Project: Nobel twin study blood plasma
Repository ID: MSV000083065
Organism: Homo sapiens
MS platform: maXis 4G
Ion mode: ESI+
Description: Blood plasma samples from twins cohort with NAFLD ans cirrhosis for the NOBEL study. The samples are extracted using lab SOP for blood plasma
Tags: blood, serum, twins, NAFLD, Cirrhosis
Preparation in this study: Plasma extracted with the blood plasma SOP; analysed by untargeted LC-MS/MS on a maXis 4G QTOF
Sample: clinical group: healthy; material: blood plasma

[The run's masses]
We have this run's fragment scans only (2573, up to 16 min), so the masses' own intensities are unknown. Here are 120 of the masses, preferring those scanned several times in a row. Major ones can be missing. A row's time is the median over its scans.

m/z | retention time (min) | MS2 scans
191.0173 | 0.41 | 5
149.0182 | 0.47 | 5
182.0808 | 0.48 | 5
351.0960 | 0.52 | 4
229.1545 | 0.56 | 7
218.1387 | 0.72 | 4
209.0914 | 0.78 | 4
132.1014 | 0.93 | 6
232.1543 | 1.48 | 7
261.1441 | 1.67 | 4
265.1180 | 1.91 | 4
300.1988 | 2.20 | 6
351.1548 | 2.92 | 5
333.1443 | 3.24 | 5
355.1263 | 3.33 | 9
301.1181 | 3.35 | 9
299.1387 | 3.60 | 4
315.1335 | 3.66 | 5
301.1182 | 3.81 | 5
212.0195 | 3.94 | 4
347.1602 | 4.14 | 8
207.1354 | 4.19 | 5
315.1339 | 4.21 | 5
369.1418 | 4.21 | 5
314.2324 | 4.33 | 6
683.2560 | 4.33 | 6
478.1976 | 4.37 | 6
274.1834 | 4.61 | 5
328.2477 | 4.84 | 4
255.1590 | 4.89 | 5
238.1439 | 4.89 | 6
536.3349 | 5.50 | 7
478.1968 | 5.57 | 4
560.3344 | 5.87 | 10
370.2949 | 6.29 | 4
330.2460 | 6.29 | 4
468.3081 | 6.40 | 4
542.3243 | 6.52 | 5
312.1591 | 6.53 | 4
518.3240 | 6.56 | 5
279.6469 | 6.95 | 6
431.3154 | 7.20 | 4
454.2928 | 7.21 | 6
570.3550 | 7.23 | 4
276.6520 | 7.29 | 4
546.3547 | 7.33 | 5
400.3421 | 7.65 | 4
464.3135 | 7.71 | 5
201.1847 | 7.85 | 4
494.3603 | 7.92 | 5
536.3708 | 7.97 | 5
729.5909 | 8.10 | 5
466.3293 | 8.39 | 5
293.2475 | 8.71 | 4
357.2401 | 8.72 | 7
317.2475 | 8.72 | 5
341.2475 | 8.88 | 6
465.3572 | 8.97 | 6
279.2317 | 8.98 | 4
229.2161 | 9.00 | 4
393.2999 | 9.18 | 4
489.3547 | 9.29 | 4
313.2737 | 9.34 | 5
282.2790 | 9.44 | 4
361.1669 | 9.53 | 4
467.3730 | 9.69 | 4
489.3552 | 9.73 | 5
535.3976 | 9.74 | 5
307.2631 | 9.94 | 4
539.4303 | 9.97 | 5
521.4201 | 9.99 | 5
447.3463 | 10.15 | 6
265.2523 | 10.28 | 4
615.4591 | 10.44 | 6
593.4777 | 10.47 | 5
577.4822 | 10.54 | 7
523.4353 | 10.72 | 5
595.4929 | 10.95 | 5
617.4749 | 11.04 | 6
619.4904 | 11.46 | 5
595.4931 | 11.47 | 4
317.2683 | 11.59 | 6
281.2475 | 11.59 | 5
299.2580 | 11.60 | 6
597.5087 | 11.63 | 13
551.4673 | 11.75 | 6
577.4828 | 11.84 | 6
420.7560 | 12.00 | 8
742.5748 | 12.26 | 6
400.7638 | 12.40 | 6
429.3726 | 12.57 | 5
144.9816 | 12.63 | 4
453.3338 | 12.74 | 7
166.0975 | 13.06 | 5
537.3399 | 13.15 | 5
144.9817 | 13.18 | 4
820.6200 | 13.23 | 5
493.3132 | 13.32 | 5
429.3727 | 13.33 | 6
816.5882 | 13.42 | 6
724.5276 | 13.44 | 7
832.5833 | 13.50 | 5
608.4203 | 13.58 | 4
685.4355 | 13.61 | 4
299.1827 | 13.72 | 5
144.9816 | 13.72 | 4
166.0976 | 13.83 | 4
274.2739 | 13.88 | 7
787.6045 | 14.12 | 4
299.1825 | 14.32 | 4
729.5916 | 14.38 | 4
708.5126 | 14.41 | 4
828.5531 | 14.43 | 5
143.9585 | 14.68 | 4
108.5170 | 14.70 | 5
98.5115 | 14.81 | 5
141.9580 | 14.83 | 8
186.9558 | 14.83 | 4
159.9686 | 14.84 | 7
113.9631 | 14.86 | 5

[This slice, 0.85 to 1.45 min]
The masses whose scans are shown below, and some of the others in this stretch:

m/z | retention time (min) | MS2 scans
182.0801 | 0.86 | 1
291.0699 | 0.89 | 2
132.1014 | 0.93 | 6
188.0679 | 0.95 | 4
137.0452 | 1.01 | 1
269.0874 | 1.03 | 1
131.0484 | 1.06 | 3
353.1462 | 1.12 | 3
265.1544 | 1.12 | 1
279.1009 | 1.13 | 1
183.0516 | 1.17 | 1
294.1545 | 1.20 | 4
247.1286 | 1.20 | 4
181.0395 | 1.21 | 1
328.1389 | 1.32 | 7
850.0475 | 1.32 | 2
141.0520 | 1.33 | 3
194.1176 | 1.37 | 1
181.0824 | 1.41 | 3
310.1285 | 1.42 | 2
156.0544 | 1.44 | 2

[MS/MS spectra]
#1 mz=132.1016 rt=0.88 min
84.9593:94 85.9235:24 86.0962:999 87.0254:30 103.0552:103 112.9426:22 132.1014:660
Tentatively Leucine, CC(C)CC(N)C(=O)O or a related isomer (C6H13NO2, [M+H]+). Confidence 0.56. Likely class: Carboxylic acids and derivatives. A better scan would help confirm this.
Assigned peaks:
  86.0962 C5H12N+ loss of CH2O2
  132.1014 C6H14NO2+ precursor

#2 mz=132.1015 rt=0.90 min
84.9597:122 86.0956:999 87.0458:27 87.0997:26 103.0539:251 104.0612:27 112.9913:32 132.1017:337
Tentatively Leucine, CC(C)CC(N)C(=O)O or a related isomer (C6H13NO2, [M+H]+). Confidence 0.60.
Assigned peaks:
  86.0956 C5H12N+ loss of CH2O2
  132.1017 C6H14NO2+ precursor

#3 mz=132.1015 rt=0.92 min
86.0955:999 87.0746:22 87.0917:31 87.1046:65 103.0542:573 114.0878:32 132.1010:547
Tentatively Leucine, CC(C)CC(N)C(=O)O or a related isomer (C6H13NO2, [M+H]+). Confidence 0.60. Likely class: Carboxylic acids and derivatives.
Assigned peaks:
  86.0955 C5H12N+ loss of CH2O2
  132.1010 C6H14NO2+ precursor

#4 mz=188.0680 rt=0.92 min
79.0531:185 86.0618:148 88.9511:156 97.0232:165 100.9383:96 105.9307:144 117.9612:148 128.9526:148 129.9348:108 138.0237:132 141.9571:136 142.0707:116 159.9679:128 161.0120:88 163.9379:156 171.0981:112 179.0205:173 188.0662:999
Ion formula C9H11NNaO2+; adduct and structure open. This ion alone may not settle the call. Some main peaks are unassigned, so the spectrum may be mixed.

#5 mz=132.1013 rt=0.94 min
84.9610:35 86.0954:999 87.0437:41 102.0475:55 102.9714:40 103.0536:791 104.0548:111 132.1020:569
Tentatively Leucine, CC(C)CC(N)C(=O)O or a related isomer (C6H13NO2, [M+H]+). Confidence 0.57. Likely class: Carboxylic acids and derivatives.
Assigned peaks:
  86.0954 C5H12N+ loss of CH2O2
  87.0437 C4H7O2+ loss of C2H7N
  132.1020 C6H14NO2+ precursor

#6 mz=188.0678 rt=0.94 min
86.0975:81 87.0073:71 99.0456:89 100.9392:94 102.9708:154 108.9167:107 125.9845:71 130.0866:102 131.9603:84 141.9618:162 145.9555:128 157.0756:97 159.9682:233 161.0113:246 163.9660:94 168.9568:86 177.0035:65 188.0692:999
Low-mass fragments fit 87.0073 C3H3O3+. No confident formula. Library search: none.

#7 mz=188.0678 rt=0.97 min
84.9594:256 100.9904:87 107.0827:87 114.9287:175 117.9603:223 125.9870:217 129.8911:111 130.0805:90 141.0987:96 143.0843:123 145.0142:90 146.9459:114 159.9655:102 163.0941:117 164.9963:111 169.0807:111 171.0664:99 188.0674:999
Ion formula C9H11NNaO2+; adduct and structure open. This ion alone may not settle the call. Some main peaks are unassigned, so the spectrum may be mixed.

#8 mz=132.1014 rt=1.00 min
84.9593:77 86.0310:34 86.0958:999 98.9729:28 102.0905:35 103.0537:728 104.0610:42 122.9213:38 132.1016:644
Tentatively Leucine, CC(C)CC(N)C(=O)O or a related isomer (C6H13NO2, [M+H]+). Confidence 0.60.
Assigned peaks:
  86.0958 C5H12N+ loss of CH2O2
  132.1016 C6H14NO2+ precursor

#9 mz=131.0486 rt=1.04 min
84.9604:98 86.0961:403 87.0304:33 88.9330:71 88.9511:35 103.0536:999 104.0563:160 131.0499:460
Precursor loses CO to 103.0536. Low-mass fragments fit 103.0536 C8H7+. No confident formula. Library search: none.

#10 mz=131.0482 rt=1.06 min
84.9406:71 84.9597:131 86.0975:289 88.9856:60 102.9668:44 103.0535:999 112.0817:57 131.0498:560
Precursor loses CO to 103.0535. Low-mass fragments fit 103.0535 C8H7+. No confident formula. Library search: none.

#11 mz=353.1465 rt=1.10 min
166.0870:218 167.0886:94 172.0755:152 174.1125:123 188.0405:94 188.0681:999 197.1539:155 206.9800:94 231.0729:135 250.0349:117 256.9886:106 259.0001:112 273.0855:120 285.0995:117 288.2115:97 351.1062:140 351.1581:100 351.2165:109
Tentative composition C18H22N2NaO4+. Confidence 0.53.
Assigned peaks:
  172.0755 C11H10NO+
  174.1125 C8H16NO3+
  188.0681 C9H11NNaO2+
  231.0729 C10H12N2NaO3+
  273.0855 C14H13N2O4+ loss of C4H9Na

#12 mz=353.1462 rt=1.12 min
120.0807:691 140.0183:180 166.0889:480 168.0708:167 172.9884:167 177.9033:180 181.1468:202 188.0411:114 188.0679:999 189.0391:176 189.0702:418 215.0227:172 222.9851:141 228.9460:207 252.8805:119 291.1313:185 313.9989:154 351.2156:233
Tentative composition C18H22N2NaO4+. A better scan would help confirm this.

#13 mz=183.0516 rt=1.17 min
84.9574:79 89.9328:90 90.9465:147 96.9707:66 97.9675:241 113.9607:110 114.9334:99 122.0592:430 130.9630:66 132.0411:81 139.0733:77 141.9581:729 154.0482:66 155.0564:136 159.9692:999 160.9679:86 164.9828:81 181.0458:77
Precursor loses CO to 155.0564. Low-mass fragments fit 122.0592 C7H8NO+. No confident formula. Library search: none.

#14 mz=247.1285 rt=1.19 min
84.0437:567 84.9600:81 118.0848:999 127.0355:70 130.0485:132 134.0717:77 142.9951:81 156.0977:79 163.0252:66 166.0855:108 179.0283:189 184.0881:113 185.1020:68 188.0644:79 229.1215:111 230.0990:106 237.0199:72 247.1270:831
Tentative composition C10H19N2O5+. Confidence 0.61. Likely class: Carboxylic acids and derivatives.
Structure candidates for C10H18N2O5 [M+H]+, most likely first:
  gamma-glutamylvaline, CC(C)C(NC(=O)CCC(N)C(=O)O)C(=O)O: 32%
  2-amino-5-[[(1S)-1-carboxybutyl]amino]-5-oxopentanoic acid, CCCC(NC(=O)CCC(N)C(=O)O)C(=O)O: 14%
  other: 54%
Assigned peaks:
  84.0437 C4H6NO+
  118.0848 C5H12NO2+
  130.0485 C5H8NO3+
  166.0855 C9H12NO2+
  247.1270 C10H19N2O5+ precursor

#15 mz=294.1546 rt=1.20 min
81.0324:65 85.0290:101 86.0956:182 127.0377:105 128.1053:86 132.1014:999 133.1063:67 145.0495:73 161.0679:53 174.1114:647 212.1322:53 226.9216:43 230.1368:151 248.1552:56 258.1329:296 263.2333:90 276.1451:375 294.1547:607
Ion C12H24NO7+, likely [M+H]+ of C12H23NO7; structure open. Confidence 0.95.
Assigned peaks:
  81.0324 C5H5O+
  86.0956 C5H12N+
  127.0377 C6H7O3+
  132.1014 C6H14NO2+
  145.0495 C6H9O4+
  174.1114 C8H16NO3+
  230.1368 C11H20NO4+ loss of CH2O2 + H2O
  258.1329 C12H20NO5+ loss of 2 H2O
  294.1547 C12H24NO7+ precursor

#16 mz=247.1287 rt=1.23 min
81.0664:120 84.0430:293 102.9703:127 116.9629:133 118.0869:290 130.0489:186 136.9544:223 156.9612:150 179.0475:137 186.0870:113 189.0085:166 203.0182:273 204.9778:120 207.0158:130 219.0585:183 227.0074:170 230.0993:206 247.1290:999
Ion formula C10H19N2O5+; adduct and structure open. A better scan would help confirm this.

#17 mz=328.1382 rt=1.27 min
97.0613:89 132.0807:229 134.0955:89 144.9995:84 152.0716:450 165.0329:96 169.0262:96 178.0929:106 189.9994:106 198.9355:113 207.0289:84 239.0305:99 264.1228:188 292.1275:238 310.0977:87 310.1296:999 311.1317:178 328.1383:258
Ion formula C15H22NO7+; adduct and structure open. A better scan would help confirm this.

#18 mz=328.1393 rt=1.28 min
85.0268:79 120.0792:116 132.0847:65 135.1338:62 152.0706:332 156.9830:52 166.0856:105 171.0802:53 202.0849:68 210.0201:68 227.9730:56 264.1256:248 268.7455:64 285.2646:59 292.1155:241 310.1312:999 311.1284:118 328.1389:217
Tentative composition C15H22NO7+.

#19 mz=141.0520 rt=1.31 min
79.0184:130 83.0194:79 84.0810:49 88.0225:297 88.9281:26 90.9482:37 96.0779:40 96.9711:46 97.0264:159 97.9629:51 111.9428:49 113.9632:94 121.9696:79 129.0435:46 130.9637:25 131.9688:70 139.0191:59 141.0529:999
No confident formula. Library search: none.

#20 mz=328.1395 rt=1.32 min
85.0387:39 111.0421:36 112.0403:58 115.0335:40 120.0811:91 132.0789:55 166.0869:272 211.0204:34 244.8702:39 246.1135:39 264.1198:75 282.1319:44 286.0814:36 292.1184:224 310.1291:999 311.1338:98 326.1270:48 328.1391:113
Ion formula C15H22NO7+; adduct and structure open. A better scan would help confirm this.

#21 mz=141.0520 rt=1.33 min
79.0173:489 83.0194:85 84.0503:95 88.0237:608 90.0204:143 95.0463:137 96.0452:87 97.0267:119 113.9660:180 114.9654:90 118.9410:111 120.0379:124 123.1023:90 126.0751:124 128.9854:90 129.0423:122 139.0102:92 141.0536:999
Precursor loses CH2O2 to 95.0463. No confident formula. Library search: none.

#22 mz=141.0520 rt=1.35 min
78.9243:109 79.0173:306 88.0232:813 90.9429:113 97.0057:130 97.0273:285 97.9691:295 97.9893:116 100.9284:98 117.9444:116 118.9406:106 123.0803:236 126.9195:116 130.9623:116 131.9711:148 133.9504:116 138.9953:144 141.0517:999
No confident formula. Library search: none.

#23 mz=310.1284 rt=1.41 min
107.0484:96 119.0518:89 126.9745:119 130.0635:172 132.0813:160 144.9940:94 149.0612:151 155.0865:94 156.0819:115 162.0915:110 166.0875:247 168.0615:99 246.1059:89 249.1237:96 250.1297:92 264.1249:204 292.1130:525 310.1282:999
Ion formula C15H20NO6+; adduct and structure open. A better scan would help confirm this.

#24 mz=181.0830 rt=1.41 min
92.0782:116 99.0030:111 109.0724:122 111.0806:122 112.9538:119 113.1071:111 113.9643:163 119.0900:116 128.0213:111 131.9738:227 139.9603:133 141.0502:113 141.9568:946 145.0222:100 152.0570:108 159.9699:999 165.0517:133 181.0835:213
Reads as inorganic or metal-containing ion. A better scan would help confirm this. Confidence 0.77.

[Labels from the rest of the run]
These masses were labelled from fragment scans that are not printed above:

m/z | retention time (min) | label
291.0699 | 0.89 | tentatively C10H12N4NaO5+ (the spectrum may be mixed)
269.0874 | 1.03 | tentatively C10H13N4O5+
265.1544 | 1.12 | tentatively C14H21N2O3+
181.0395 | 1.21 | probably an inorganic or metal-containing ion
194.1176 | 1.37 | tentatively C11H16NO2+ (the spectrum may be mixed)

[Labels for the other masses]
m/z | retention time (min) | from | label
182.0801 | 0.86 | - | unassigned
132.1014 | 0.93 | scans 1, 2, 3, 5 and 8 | tentatively Leucine or an isomer, C6H13NO2 [M+H]+
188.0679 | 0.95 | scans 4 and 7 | probably C9H11NNaO2+ (the spectrum may be mixed)
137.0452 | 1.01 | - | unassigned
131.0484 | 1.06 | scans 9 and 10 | unassigned
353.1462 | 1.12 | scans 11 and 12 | tentatively C18H22N2NaO4+
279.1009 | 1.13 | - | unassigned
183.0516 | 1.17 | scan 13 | unassigned
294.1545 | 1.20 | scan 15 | probably C12H23NO7 [M+H]+
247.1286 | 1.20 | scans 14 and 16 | tentatively C10H19N2O5+
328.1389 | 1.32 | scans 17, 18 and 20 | probably C15H22NO7+
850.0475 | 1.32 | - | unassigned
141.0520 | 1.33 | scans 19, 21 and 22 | unassigned
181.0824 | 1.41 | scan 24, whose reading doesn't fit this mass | unassigned
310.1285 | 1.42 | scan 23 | probably C15H20NO6+
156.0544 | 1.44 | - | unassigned